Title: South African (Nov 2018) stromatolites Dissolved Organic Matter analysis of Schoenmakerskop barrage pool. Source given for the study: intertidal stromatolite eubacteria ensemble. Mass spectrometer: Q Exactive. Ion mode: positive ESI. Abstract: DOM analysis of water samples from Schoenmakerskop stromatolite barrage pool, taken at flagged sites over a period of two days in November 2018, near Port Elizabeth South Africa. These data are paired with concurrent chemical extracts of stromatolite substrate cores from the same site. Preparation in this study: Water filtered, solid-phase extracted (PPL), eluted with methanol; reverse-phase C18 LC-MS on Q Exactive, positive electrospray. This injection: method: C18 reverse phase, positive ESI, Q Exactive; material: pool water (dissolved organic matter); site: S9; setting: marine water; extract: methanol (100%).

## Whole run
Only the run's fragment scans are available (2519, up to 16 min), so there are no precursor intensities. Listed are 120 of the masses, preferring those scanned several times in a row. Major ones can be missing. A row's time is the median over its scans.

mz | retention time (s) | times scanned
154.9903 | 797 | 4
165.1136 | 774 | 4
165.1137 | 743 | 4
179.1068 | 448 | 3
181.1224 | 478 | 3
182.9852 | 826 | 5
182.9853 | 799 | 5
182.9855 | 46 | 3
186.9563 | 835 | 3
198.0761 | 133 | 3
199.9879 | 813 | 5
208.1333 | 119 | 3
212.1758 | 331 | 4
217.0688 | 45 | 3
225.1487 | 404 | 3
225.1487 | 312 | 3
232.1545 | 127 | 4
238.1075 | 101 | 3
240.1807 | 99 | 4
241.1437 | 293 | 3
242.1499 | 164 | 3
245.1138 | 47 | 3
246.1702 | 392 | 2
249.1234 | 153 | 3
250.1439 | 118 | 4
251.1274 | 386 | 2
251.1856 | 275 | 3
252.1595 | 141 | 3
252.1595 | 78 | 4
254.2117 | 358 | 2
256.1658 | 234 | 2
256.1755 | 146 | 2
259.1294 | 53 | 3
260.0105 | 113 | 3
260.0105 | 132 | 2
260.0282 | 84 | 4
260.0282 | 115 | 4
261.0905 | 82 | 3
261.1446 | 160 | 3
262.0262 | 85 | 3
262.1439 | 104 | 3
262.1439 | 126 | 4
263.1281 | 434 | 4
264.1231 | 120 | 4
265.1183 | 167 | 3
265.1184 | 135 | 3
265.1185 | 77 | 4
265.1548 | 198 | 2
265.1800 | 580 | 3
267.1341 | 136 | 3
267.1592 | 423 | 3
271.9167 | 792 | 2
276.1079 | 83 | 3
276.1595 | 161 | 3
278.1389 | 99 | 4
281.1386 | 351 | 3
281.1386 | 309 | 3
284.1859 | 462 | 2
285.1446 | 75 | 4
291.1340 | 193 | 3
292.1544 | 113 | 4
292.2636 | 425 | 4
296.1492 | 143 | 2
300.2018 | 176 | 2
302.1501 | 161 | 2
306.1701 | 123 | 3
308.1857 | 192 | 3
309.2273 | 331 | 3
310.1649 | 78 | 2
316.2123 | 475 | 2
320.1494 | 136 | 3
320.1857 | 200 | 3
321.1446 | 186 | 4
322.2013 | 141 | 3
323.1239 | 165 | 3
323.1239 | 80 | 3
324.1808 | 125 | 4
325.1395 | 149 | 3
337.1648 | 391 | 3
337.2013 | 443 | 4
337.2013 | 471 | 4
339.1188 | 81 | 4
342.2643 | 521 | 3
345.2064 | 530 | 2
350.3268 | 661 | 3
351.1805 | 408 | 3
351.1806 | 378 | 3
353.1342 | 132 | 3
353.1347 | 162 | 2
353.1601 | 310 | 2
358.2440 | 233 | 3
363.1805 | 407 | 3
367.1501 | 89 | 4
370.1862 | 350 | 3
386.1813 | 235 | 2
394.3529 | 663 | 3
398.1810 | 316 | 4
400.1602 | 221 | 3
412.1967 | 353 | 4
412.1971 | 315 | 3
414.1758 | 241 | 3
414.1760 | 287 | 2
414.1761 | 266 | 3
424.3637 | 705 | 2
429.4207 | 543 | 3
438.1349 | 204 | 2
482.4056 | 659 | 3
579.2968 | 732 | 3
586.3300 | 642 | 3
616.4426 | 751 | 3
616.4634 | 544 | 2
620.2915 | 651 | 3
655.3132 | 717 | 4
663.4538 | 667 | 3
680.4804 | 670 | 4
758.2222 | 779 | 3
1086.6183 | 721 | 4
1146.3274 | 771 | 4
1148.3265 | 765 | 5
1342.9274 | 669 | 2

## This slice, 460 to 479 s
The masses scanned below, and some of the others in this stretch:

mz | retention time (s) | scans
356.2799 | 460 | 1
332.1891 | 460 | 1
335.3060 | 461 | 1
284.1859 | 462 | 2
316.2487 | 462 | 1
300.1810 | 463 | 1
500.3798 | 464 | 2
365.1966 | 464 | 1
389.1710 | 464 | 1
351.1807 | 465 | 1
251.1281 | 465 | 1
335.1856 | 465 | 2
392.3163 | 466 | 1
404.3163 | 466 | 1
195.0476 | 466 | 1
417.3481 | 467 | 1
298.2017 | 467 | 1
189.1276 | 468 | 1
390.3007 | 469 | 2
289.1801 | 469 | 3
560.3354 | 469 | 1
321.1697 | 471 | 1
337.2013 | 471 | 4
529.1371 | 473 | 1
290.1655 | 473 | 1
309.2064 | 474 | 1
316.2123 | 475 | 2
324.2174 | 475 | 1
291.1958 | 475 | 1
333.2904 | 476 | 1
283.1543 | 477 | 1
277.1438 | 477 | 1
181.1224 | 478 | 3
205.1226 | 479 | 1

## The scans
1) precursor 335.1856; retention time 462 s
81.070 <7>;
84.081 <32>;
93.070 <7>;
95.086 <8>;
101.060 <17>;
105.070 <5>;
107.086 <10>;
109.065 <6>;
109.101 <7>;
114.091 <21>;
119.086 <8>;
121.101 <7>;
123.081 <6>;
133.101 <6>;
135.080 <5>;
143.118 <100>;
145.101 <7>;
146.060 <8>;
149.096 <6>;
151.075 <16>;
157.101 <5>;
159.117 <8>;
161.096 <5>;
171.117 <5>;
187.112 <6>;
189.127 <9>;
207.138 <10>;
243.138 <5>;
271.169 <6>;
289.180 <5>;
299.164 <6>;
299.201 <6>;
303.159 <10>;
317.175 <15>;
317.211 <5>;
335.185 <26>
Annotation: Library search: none. Formula: undetermined. Mass differences fit H2O to 317.175, CH4O to 303.159. Low-mass fragments fit 171.117 C13H15+, 159.117 C12H15+, 157.101 C12H13+, 151.075 C9H11O2+, 149.096 C10H13O+, 145.101 C11H13+, 143.118 C7H15N2O+, 135.080 C9H11O+, 133.101 C10H13+, 123.081 C8H11O+, 121.101 C9H13+, 119.086 C9H11+, 114.091 C6H12NO+, 109.101 C8H13+, 109.065 C7H9O+, 107.086 C8H11+, 105.070 C8H9+, 101.060 C5H9O2+, 95.086 C7H11+, 93.070 C7H9+, 84.081 C5H10N+, 81.070 C6H9+. Possible markers: 84.081 (lysine or pipecolate immonium).

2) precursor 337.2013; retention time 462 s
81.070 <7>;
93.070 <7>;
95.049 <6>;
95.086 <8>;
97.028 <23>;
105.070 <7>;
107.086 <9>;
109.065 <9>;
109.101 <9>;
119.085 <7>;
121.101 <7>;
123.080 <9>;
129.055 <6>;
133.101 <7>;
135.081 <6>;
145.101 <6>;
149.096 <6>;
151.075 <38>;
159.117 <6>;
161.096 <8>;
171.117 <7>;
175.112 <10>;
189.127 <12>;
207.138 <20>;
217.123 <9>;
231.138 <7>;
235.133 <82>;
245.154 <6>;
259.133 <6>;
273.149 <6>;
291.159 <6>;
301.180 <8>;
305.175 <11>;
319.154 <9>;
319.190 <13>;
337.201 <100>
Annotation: The ion is C19H29O5+.
Peak formulas, by exact mass:
- 337.201: precursor
- 319.190: C19H27O4+ (H2O lost)
- 305.175: C18H25O4+ (CH4O lost)
- 301.180: C19H25O3+ (2 H2O lost)
- 291.159: C17H23O4+ (C2H6O lost)
- 273.149: C17H21O3+
- 259.133: C16H19O3+
- 245.154: C16H21O2+ (C3H8O3 lost)
- 235.133: C14H19O3+ (C5H10O2 lost)
- 231.138: C15H19O2+ (C4H10O3 lost)
- 217.123: C14H17O2+ (C5H12O3 lost)
- 207.138: C13H19O2+ (C6H10O3 lost)
- 189.127: C13H17O+ (C6H12O4 lost)
- 175.112: C12H15O+ (C7H14O4 lost)
- 171.117: C13H15+ (C6H14O5 lost)
- 161.096: C11H13O+ (C8H16O4 lost)
- 159.117: C12H15+ (C7H14O5 lost)
- 151.075: C9H11O2+ (C10H18O3 lost)
- 149.096: C10H13O+ (C9H16O4 lost)
- 145.101: C11H13+ (C8H16O5 lost)
- 135.081: C9H11O+
- 133.101: C10H13+
- 129.055: C6H9O3+
- 123.080: C8H11O+
- 121.101: C9H13+
- 119.085: C9H11+
- 109.101: C8H13+
- 109.065: C7H9O+
- 107.086: C8H11+
- 105.070: C8H9+
- 97.028: C5H5O2+
- 95.086: C7H11+
- 95.049: C6H7O+
- 93.070: C7H9+
- 81.070: C6H9+

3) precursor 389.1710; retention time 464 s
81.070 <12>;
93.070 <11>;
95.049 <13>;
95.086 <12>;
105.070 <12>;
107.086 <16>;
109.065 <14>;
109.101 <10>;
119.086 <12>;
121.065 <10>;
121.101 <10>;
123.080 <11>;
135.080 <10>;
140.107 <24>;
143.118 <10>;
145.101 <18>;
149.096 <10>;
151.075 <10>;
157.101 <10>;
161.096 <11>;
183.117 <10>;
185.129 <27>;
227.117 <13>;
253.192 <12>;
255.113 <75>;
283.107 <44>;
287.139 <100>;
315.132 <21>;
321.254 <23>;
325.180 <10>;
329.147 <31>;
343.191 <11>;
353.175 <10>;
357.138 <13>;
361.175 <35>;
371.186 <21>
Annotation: Ion C20H25N2O6+, likely [M+H]+ of C20H24N2O6; structure open.
Peak formulas, by exact mass:
- 361.175: C19H25N2O5+ (CO lost)
- 287.139: C16H19N2O3+ (C4H6O3 lost)
- 283.107: C16H15N2O3+ (C4H10O3 lost)
- 255.113: C15H15N2O2+ (C5H10O4 lost)
- 227.117: C14H15N2O+ (C6H10O5 lost)
- 185.129: C9H17N2O2+
- 183.117: C14H15+
- 161.096: C11H13O+
- 157.101: C12H13+
- 151.075: C9H11O2+
- 149.096: C10H13O+
- 145.101: C11H13+
- 143.118: C7H15N2O+
- 140.107: C8H14NO+
- 135.080: C9H11O+
- 123.080: C8H11O+
- 121.101: C9H13+
- 121.065: C8H9O+
- 119.086: C9H11+
- 109.101: C8H13+
- 109.065: C7H9O+
- 107.086: C8H11+
- 105.070: C8H9+
- 95.086: C7H11+
- 95.049: C6H7O+
- 93.070: C7H9+
- 81.070: C6H9+

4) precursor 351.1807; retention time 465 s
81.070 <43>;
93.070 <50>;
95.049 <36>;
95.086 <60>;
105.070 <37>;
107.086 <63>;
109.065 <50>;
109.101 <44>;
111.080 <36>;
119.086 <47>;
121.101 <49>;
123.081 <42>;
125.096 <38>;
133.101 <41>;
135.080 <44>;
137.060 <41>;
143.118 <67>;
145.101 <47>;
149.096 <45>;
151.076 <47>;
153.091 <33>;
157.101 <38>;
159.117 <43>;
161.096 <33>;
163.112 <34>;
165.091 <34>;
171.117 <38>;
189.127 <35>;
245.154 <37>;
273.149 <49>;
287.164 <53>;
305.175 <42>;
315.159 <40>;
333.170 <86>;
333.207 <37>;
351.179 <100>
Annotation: Ion C19H27O6+, likely [M+H]+ of C19H26O6; structure open.
Peak formulas, by exact mass:
- 351.179: precursor
- 333.170: C19H25O5+ (H2O lost)
- 315.159: C19H23O4+ (2 H2O lost)
- 305.175: C18H25O4+ (CH2O2 lost)
- 287.164: C18H23O3+ (CH2O2 + H2O lost)
- 273.149: C17H21O3+ (C2H6O3 lost)
- 245.154: C16H21O2+ (C3H6O4 lost)
- 189.127: C13H17O+ (C6H10O5 lost)
- 171.117: C13H15+ (C6H12O6 lost)
- 165.091: C10H13O2+ (C9H14O4 lost)
- 163.112: C11H15O+ (C8H12O5 lost)
- 161.096: C11H13O+ (C8H14O5 lost)
- 159.117: C12H15+ (C7H12O6 lost)
- 157.101: C12H13+ (C7H14O6 lost)
- 153.091: C9H13O2+ (C10H14O4 lost)
- 151.076: C9H11O2+
- 149.096: C10H13O+
- 145.101: C11H13+
- 137.060: C8H9O2+
- 135.080: C9H11O+
- 133.101: C10H13+
- 125.096: C8H13O+
- 123.081: C8H11O+
- 121.101: C9H13+
- 119.086: C9H11+
- 111.080: C7H11O+
- 109.101: C8H13+
- 109.065: C7H9O+
- 107.086: C8H11+
- 105.070: C8H9+
- 95.086: C7H11+
- 95.049: C6H7O+
- 93.070: C7H9+
- 81.070: C6H9+

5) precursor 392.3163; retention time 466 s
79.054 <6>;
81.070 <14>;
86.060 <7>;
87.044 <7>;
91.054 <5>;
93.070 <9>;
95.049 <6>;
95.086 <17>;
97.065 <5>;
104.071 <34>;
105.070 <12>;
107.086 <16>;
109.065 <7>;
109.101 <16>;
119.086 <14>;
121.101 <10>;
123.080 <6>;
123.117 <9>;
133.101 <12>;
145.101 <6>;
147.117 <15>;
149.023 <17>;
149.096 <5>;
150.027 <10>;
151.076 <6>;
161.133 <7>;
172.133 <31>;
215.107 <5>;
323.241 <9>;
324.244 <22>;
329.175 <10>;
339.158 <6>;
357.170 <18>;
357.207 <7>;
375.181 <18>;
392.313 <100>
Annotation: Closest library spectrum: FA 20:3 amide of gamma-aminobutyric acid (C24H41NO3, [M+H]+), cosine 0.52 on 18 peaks; too weak to name it. Formula candidates: C24H42NO3+ 0.69. The first would be C24H41NO3 as [M+H]+. Under C24H42NO3+: assigned ions: 215.107 C14H15O2+, 172.133 C9H18NO2+, 161.133 C12H17+, 151.076 C9H11O2+, 149.096 C10H13O+, 149.023 C8H5O3+, 147.117 C11H15+, 145.101 C11H13+, 133.101 C10H13+, 123.117 C9H15+, 123.080 C8H11O+, 121.101 C9H13+, 119.086 C9H11+, 109.101 C8H13+, 109.065 C7H9O+, 107.086 C8H11+, 105.070 C8H9+, 104.071 C4H10NO2+, 97.065 C6H9O+, 95.086 C7H11+, 95.049 C6H7O+, 93.070 C7H9+, 91.054 C7H7+, 87.044 C4H7O2+, 86.060 C4H8NO+, 81.070 C6H9+, 79.054 C6H7+.

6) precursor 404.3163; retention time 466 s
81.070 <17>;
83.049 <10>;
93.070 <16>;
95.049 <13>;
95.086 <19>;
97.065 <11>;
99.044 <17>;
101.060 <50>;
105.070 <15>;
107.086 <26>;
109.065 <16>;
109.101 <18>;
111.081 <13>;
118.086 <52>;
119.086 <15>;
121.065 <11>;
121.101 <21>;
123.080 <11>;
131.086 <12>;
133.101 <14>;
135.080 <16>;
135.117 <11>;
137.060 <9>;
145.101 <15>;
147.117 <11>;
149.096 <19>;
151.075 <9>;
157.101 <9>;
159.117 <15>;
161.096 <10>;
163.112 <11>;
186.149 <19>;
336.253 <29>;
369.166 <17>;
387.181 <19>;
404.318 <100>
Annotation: The ion is C25H42NO3+.
Peak formulas, by exact mass:
- 404.318: precursor
- 336.253: C20H34NO3+ (C5H8 lost)
- 186.149: C10H20NO2+
- 163.112: C11H15O+
- 161.096: C11H13O+
- 159.117: C12H15+
- 157.101: C12H13+
- 151.075: C9H11O2+
- 149.096: C10H13O+
- 147.117: C11H15+
- 145.101: C11H13+
- 137.060: C8H9O2+
- 135.117: C10H15+
- 135.080: C9H11O+
- 133.101: C10H13+
- 131.086: C10H11+
- 123.080: C8H11O+
- 121.101: C9H13+
- 121.065: C8H9O+
- 119.086: C9H11+
- 118.086: C5H12NO2+
- 111.081: C7H11O+
- 109.101: C8H13+
- 109.065: C7H9O+
- 107.086: C8H11+
- 105.070: C8H9+
- 101.060: C5H9O2+
- 99.044: C5H7O2+
- 97.065: C6H9O+
- 95.086: C7H11+
- 95.049: C6H7O+
- 93.070: C7H9+
- 83.049: C5H7O+
- 81.070: C6H9+

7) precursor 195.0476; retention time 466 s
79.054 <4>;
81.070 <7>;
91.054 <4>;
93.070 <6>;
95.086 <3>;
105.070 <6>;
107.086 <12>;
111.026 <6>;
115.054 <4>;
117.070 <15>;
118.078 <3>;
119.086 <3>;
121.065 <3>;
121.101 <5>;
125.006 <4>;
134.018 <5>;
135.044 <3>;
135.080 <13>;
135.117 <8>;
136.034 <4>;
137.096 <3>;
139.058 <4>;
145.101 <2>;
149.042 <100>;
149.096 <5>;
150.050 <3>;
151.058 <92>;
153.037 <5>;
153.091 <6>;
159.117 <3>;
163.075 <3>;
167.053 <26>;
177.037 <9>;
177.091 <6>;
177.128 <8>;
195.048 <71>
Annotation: The ion is C10H11O2S+.
Peak formulas, by exact mass:
- 195.048: precursor
- 177.037: C10H9OS+ (H2O lost)
- 167.053: C9H11OS+ (CO lost)
- 153.037: C8H9OS+ (C2H2O lost)
- 151.058: C9H11S+ (CO2 lost)
- 149.042: C9H9S+ (CH2O2 lost)
- 135.080: C9H11O+ (COS lost)
- 117.070: C9H9+ (CH2O2S lost)
- 111.026: C6H7S+ (C4H4O2 lost)
- 107.086: C8H11+ (C2O2S lost)
- 105.070: C8H9+ (C2H2O2S lost)
- 93.070: C7H9+ (C3H2O2S lost)
- 81.070: C6H9+ (C4H2O2S lost)

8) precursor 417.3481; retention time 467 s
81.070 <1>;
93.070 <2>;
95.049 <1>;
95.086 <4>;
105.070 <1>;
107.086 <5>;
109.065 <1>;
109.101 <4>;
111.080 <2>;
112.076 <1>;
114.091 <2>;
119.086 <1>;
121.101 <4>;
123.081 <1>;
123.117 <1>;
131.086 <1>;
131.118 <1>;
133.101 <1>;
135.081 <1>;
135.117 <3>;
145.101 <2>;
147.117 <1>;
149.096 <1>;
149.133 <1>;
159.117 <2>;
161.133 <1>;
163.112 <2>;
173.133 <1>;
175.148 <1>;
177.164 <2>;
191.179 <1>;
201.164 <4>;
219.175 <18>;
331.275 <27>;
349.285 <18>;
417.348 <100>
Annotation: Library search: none. Formula candidates: C26H45N2O2+ 0.67. The first would be C26H44N2O2 as [M+H]+. Under C26H45N2O2+: peaks explained: 349.285 C21H37N2O2+, 331.275 C21H35N2O+, 219.175 C15H23O+, 201.164 C15H21+, 177.164 C13H21+, 173.133 C13H17+, 163.112 C11H15O+, 159.117 C12H15+, 149.133 C11H17+, 149.096 C10H13O+, 145.101 C11H13+, 135.117 C10H15+, 133.101 C10H13+, 131.118 C6H15N2O+, 121.101 C9H13+, 119.086 C9H11+, 114.091 C6H12NO+, 111.080 C7H11O+, 109.101 C8H13+, 107.086 C8H11+, 105.070 C8H9+, 95.086 C7H11+, 93.070 C7H9+, 81.070 C6H9+. Mass differences fit C5H8 to 349.285.

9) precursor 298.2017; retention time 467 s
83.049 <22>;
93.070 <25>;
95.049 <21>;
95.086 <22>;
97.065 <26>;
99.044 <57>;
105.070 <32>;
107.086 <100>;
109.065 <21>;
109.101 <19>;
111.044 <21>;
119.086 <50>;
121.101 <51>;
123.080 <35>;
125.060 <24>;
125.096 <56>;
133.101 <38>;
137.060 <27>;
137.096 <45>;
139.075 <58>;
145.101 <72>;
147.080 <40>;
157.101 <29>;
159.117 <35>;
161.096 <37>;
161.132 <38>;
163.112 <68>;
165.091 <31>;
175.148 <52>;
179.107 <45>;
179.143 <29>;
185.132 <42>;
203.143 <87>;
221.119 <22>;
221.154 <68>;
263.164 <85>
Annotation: Ion C16H28NO4+, likely [M+NH4]+ of C16H24O4; structure open.
Peak formulas, by exact mass:
- 263.164: C16H23O3+ (H2O + NH3 lost)
- 221.154: C14H21O2+ (C2H7NO2 lost)
- 203.143: C14H19O+
- 185.132: C14H17+
- 179.143: C12H19O+ (C4H9NO3 lost)
- 179.107: C11H15O2+ (C5H13NO2 lost)
- 175.148: C13H19+ (C3H9NO4 lost)
- 165.091: C10H13O2+ (C6H15NO2 lost)
- 163.112: C11H15O+ (C5H13NO3 lost)
- 161.132: C12H17+ (C4H11NO4 lost)
- 161.096: C11H13O+
- 159.117: C12H15+
- 157.101: C12H13+
- 147.080: C10H11O+
- 145.101: C11H13+
- 139.075: C8H11O2+ (C8H17NO2 lost)
- 137.096: C9H13O+ (C7H15NO3 lost)
- 137.060: C8H9O2+ (C8H19NO2 lost)
- 133.101: C10H13+ (C6H15NO4 lost)
- 125.096: C8H13O+ (C8H15NO3 lost)
- 125.060: C7H9O2+ (C9H19NO2 lost)
- 123.080: C8H11O+ (C8H17NO3 lost)
- 121.101: C9H13+ (C7H15NO4 lost)
- 119.086: C9H11+ (C7H17NO4 lost)
- 111.044: C6H7O2+ (C10H21NO2 lost)
- 109.101: C8H13+ (C8H15NO4 lost)
- 109.065: C7H9O+ (C9H19NO3 lost)
- 107.086: C8H11+ (C8H17NO4 lost)
- 105.070: C8H9+ (C8H19NO4 lost)
- 99.044: C5H7O2+ (C11H21NO2 lost)
- 97.065: C6H9O+
- 95.086: C7H11+
- 95.049: C6H7O+
- 93.070: C7H9+
- 83.049: C5H7O+

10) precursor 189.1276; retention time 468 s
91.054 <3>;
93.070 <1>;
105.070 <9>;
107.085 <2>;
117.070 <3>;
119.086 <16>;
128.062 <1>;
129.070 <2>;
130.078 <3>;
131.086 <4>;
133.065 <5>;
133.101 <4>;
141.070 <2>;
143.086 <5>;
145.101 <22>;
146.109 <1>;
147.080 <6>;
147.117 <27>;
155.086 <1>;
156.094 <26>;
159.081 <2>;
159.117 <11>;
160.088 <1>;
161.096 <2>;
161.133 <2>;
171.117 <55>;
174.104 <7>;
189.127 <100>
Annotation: The ion is C13H17O+.
Peak formulas, by exact mass:
- 189.127: precursor
- 174.104: C12H14O+•
- 171.117: C13H15+ (H2O lost)
- 159.117: C12H15+ (CH2O lost)
- 159.081: C11H11O+ (C2H6 lost)
- 156.094: C12H12+•
- 147.117: C11H15+ (C2H2O lost)
- 147.080: C10H11O+ (C3H6 lost)
- 145.101: C11H13+ (C2H4O lost)
- 143.086: C11H11+ (C2H6O lost)
- 133.101: C10H13+ (C3H4O lost)
- 133.065: C9H9O+ (C4H8 lost)
- 131.086: C10H11+ (C3H6O lost)
- 119.086: C9H11+ (C4H6O lost)
- 117.070: C9H9+ (C4H8O lost)
- 105.070: C8H9+ (C5H8O lost)
- 91.054: C7H7+ (C6H10O lost)

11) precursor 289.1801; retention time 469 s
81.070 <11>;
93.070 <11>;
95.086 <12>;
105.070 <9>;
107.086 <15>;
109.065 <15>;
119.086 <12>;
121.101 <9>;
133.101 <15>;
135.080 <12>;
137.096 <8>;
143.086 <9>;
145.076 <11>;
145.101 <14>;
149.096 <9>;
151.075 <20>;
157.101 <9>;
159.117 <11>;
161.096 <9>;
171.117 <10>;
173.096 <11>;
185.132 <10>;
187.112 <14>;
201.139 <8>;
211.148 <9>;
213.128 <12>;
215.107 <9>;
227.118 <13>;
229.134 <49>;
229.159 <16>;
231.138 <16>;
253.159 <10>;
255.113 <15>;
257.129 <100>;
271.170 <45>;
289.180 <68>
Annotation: The ion is C18H25O3+.
Peak formulas, by exact mass:
- 289.180: precursor
- 271.170: C18H23O2+ (H2O lost)
- 253.159: C18H21O+ (2 H2O lost)
- 229.159: C16H21O+ (C2H4O2 lost)
- 215.107: C14H15O2+ (C4H10O lost)
- 213.128: C15H17O+ (C3H8O2 lost)
- 211.148: C16H19+ (C2H6O3 lost)
- 187.112: C13H15O+ (C5H10O2 lost)
- 185.132: C14H17+ (C4H8O3 lost)
- 173.096: C12H13O+ (C6H12O2 lost)
- 171.117: C13H15+ (C5H10O3 lost)
- 161.096: C11H13O+ (C7H12O2 lost)
- 159.117: C12H15+ (C6H10O3 lost)
- 157.101: C12H13+ (C6H12O3 lost)
- 151.075: C9H11O2+ (C9H14O lost)
- 149.096: C10H13O+ (C8H12O2 lost)
- 145.101: C11H13+ (C7H12O3 lost)
- 143.086: C11H11+ (C7H14O3 lost)
- 137.096: C9H13O+ (C9H12O2 lost)
- 135.080: C9H11O+ (C9H14O2 lost)
- 133.101: C10H13+ (C8H12O3 lost)
- 121.101: C9H13+ (C9H12O3 lost)
- 119.086: C9H11+ (C9H14O3 lost)
- 109.065: C7H9O+ (C11H16O2 lost)
- 107.086: C8H11+ (C10H14O3 lost)
- 105.070: C8H9+ (C10H16O3 lost)
- 95.086: C7H11+ (C11H14O3 lost)
- 93.070: C7H9+ (C11H16O3 lost)
- 81.070: C6H9+

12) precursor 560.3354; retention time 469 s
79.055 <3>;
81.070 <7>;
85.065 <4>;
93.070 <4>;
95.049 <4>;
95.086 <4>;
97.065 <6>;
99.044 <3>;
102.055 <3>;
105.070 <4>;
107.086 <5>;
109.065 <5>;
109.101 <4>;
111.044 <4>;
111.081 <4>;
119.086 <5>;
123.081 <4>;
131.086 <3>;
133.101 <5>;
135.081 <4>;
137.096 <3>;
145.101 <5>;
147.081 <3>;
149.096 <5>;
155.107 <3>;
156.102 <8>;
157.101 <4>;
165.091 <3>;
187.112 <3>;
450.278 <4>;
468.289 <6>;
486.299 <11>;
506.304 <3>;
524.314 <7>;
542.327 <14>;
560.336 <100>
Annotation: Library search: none. Formula: undetermined. Mass differences fit 2 H2O to 524.314, 3 H2O to 506.304. Low-mass fragments fit 165.091 C10H13O2+, 157.101 C12H13+, 156.102 C8H14NO2+, 155.107 C9H15O2+, 149.096 C10H13O+, 145.101 C11H13+, 137.096 C9H13O+, 135.081 C9H11O+, 133.101 C10H13+, 131.086 C10H11+, 123.081 C8H11O+, 119.086 C9H11+, 111.081 C7H11O+, 111.044 C6H7O2+, 109.101 C8H13+, 109.065 C7H9O+, 107.086 C8H11+, 105.070 C8H9+, 102.055 C4H8NO2+, 99.044 C5H7O2+, 97.065 C6H9O+, 95.086 C7H11+, 95.049 C6H7O+, 93.070 C7H9+, 85.065 C5H9O+, 81.070 C6H9+, 79.055 C6H7+.

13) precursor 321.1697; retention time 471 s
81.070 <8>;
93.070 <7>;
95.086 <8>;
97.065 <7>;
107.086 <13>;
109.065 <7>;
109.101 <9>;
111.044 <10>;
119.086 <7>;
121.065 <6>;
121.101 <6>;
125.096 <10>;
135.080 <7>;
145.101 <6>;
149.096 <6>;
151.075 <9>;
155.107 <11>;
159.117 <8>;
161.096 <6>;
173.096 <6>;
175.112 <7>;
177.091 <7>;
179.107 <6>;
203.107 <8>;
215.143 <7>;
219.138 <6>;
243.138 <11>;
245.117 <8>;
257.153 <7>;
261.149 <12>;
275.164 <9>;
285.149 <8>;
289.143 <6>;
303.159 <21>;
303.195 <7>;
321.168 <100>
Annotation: The ion is C18H25O5+.
Peak formulas, by exact mass:
- 321.168: precursor
- 303.159: C18H23O4+ (H2O lost)
- 289.143: C17H21O4+ (CH4O lost)
- 285.149: C18H21O3+ (2 H2O lost)
- 275.164: C17H23O3+ (CH2O2 lost)
- 261.149: C16H21O3+ (C2H4O2 lost)
- 257.153: C17H21O2+ (CH2O2 + H2O lost)
- 245.117: C15H17O3+ (C3H8O2 lost)
- 243.138: C16H19O2+ (C2H6O3 lost)
- 219.138: C14H19O2+ (C4H6O3 lost)
- 215.143: C15H19O+ (C3H6O4 lost)
- 203.107: C13H15O2+ (C5H10O3 lost)
- 179.107: C11H15O2+ (C7H10O3 lost)
- 177.091: C11H13O2+ (C7H12O3 lost)
- 175.112: C12H15O+ (C6H10O4 lost)
- 173.096: C12H13O+ (C6H12O4 lost)
- 161.096: C11H13O+ (C7H12O4 lost)
- 159.117: C12H15+ (C6H10O5 lost)
- 155.107: C9H15O2+ (C9H10O3 lost)
- 151.075: C9H11O2+ (C9H14O3 lost)
- 149.096: C10H13O+ (C8H12O4 lost)
- 145.101: C11H13+ (C7H12O5 lost)
- 135.080: C9H11O+ (C9H14O4 lost)
- 125.096: C8H13O+ (C10H12O4 lost)
- 121.101: C9H13+
- 121.065: C8H9O+
- 119.086: C9H11+
- 111.044: C6H7O2+
- 109.101: C8H13+
- 109.065: C7H9O+
- 107.086: C8H11+
- 97.065: C6H9O+
- 95.086: C7H11+
- 93.070: C7H9+
- 81.070: C6H9+

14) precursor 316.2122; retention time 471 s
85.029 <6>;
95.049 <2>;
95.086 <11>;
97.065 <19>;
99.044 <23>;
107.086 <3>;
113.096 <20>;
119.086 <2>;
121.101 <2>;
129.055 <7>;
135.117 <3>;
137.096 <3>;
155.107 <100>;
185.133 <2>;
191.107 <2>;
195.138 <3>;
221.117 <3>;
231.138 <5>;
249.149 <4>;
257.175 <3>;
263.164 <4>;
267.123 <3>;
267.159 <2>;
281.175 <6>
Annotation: Ion C16H30NO5+, likely [M+NH4]+ of C16H26O5; structure open.
Peak formulas, by exact mass:
- 281.175: C16H25O4+ (H2O + NH3 lost)
- 249.149: C15H21O3+
- 231.138: C15H19O2+
- 155.107: C9H15O2+ (C7H15NO3 lost)
- 129.055: C6H9O3+ (C10H21NO2 lost)
- 113.096: C7H13O+
- 99.044: C5H7O2+
- 97.065: C6H9O+
- 95.086: C7H11+
- 85.029: C4H5O2+

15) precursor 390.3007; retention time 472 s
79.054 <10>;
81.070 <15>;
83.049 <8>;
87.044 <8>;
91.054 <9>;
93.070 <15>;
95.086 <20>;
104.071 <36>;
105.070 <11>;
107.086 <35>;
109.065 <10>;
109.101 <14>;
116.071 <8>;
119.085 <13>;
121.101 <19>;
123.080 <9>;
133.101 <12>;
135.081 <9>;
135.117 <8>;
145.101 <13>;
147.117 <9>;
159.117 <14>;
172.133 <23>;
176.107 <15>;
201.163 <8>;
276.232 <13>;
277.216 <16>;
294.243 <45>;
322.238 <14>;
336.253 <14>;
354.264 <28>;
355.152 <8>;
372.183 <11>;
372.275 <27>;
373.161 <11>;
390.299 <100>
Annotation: The ion is C24H40NO3+.
Peak formulas, by exact mass:
- 390.299: precursor
- 336.253: C20H34NO3+ (C4H6 lost)
- 322.238: C19H32NO3+ (C5H8 lost)
- 294.243: C18H32NO2+ (C6H8O lost)
- 277.216: C18H29O2+ (C6H11NO lost)
- 276.232: C18H30NO+ (C6H10O2 lost)
- 201.163: C15H21+ (C9H19NO3 lost)
- 176.107: C11H14NO+
- 172.133: C9H18NO2+
- 159.117: C12H15+
- 147.117: C11H15+
- 145.101: C11H13+
- 135.117: C10H15+
- 135.081: C9H11O+
- 133.101: C10H13+
- 123.080: C8H11O+
- 121.101: C9H13+
- 119.085: C9H11+
- 116.071: C5H10NO2+
- 109.101: C8H13+
- 109.065: C7H9O+
- 107.086: C8H11+
- 105.070: C8H9+
- 104.071: C4H10NO2+
- 95.086: C7H11+
- 93.070: C7H9+
- 91.054: C7H7+
- 87.044: C4H7O2+
- 83.049: C5H7O+
- 81.070: C6H9+
- 79.054: C6H7+

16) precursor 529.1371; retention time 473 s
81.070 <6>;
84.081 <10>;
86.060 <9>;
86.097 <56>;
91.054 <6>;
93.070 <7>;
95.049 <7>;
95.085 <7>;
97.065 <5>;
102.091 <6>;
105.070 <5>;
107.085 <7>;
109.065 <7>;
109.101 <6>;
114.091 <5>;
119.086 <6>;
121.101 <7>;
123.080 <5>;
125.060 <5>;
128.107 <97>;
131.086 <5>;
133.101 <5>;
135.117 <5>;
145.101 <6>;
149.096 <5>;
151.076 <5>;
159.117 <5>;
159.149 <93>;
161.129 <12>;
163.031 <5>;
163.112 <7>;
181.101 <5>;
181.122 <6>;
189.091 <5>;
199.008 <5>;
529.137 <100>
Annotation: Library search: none. Formula candidates: C30H22N2NaO6+ 0.12. Low-mass fragments fit 163.112 C11H15O+, 161.129 C7H17N2O2+, 159.149 C8H19N2O+, 159.117 C12H15+, 151.076 C9H11O2+, 149.096 C10H13O+, 145.101 C11H13+, 131.086 C10H11+, 128.107 C7H14NO+, 121.101 C9H13+, 119.086 C9H11+, 109.101 C8H13+, 109.065 C7H9O+, 107.085 C8H11+, 105.070 C8H9+, 102.091 C5H12NO+, 97.065 C6H9O+, 95.085 C7H11+, 95.049 C6H7O+, 93.070 C7H9+, 91.054 C7H7+, 86.097 C5H12N+, 86.060 C4H8NO+, 84.081 C5H10N+, 81.070 C6H9+. Possible markers: 86.097 (leucine or isoleucine immonium).

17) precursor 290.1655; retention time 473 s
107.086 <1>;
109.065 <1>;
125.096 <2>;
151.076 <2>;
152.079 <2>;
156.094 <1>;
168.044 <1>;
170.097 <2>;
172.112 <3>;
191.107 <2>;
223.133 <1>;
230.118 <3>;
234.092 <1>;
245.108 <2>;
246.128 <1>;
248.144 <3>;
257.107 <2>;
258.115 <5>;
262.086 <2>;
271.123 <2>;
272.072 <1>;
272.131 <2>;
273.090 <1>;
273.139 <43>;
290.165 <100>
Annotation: Ion C19H20N3+, likely [M+H]+ of C19H19N3; structure open.
Peak formulas, by exact mass:
- 290.165: precursor
- 273.139: C19H17N2+ (NH3 lost)
- 258.115: C18H14N2+•
- 248.144: C18H18N+ (CH2N2 lost)
- 245.108: C17H13N2+ (C2H7N lost)
- 172.112: C12H14N+ (C7H6N2 lost)
- 170.097: C12H12N+ (C7H8N2 lost)

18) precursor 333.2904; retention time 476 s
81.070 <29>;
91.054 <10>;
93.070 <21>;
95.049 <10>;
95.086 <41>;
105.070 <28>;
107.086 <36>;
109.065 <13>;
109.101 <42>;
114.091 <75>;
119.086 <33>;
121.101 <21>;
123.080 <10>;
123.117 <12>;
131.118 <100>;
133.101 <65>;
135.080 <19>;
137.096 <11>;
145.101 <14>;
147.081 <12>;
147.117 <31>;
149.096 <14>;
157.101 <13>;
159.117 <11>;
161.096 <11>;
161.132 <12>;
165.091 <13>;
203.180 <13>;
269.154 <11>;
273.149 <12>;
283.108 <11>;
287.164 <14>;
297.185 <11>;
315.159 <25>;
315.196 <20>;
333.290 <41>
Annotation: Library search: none. Formula candidates: C21H37N2O+ 0.46. Low-mass fragments fit 161.132 C12H17+, 159.117 C12H15+, 149.096 C10H13O+, 147.117 C11H15+, 145.101 C11H13+, 137.096 C9H13O+, 135.080 C9H11O+, 133.101 C10H13+, 131.118 C6H15N2O+, 123.117 C9H15+, 123.080 C8H11O+, 121.101 C9H13+, 119.086 C9H11+, 114.091 C6H12NO+, 109.101 C8H13+, 109.065 C7H9O+, 107.086 C8H11+, 105.070 C8H9+, 95.086 C7H11+, 95.049 C6H7O+, 93.070 C7H9+, 91.054 C7H7+, 81.070 C6H9+.

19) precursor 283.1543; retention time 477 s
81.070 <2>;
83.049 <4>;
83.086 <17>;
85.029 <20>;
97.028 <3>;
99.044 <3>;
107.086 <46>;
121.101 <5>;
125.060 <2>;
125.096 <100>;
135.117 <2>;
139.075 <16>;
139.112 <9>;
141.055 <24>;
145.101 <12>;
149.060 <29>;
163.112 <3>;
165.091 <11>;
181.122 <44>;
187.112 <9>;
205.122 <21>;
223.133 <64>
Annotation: Ion C15H23O5+, likely [M+H]+ of C15H22O5; structure open.
Peak formulas, by exact mass:
- 223.133: C13H19O3+ (C2H4O2 lost)
- 205.122: C13H17O2+ (C2H6O3 lost)
- 187.112: C13H15O+
- 181.122: C11H17O2+ (C4H6O3 lost)
- 165.091: C10H13O2+ (C5H10O3 lost)
- 149.060: C9H9O2+ (C6H14O3 lost)
- 145.101: C11H13+ (C4H10O5 lost)
- 141.055: C7H9O3+ (C8H14O2 lost)
- 139.112: C9H15O+ (C6H8O4 lost)
- 139.075: C8H11O2+ (C7H12O3 lost)
- 125.096: C8H13O+ (C7H10O4 lost)
- 121.101: C9H13+ (C6H10O5 lost)
- 107.086: C8H11+ (C7H12O5 lost)
- 85.029: C4H5O2+ (C11H18O3 lost)
- 83.086: C6H11+

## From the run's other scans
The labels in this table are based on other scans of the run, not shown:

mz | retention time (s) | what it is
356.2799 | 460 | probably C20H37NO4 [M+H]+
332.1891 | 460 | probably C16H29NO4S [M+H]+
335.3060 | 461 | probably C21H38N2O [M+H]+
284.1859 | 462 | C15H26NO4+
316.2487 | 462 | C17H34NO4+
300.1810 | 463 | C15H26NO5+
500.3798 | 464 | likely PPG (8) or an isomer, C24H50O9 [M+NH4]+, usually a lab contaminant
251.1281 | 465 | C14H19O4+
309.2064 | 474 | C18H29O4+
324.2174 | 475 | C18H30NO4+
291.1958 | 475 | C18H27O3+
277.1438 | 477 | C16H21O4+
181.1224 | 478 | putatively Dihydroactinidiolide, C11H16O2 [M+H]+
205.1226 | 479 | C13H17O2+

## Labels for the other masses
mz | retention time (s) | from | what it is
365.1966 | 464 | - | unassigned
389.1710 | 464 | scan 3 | probably C20H24N2O6 [M+H]+
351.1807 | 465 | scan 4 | probably C19H26O6 [M+H]+
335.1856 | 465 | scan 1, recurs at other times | unassigned (perhaps background, or a peak's tail)
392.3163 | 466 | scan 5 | unassigned
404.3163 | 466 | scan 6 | C25H42NO3+
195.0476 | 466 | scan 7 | C10H11O2S+
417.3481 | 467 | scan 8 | unassigned
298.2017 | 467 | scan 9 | probably C16H24O4 [M+NH4]+
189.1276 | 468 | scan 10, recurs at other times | C13H17O+ (perhaps background, or a peak's tail)
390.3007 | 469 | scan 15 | C24H40NO3+
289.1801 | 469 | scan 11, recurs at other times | C18H25O3+ (perhaps background, or a peak's tail)
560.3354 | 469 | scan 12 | unassigned
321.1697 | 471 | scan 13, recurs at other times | C18H25O5+ (perhaps background, or a peak's tail)
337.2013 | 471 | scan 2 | C19H29O5+
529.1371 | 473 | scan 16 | unassigned
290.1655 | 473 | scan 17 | probably C19H19N3 [M+H]+
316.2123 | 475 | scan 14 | probably C16H26O5 [M+NH4]+
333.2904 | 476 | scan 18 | unassigned
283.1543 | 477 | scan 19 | probably C15H22O5 [M+H]+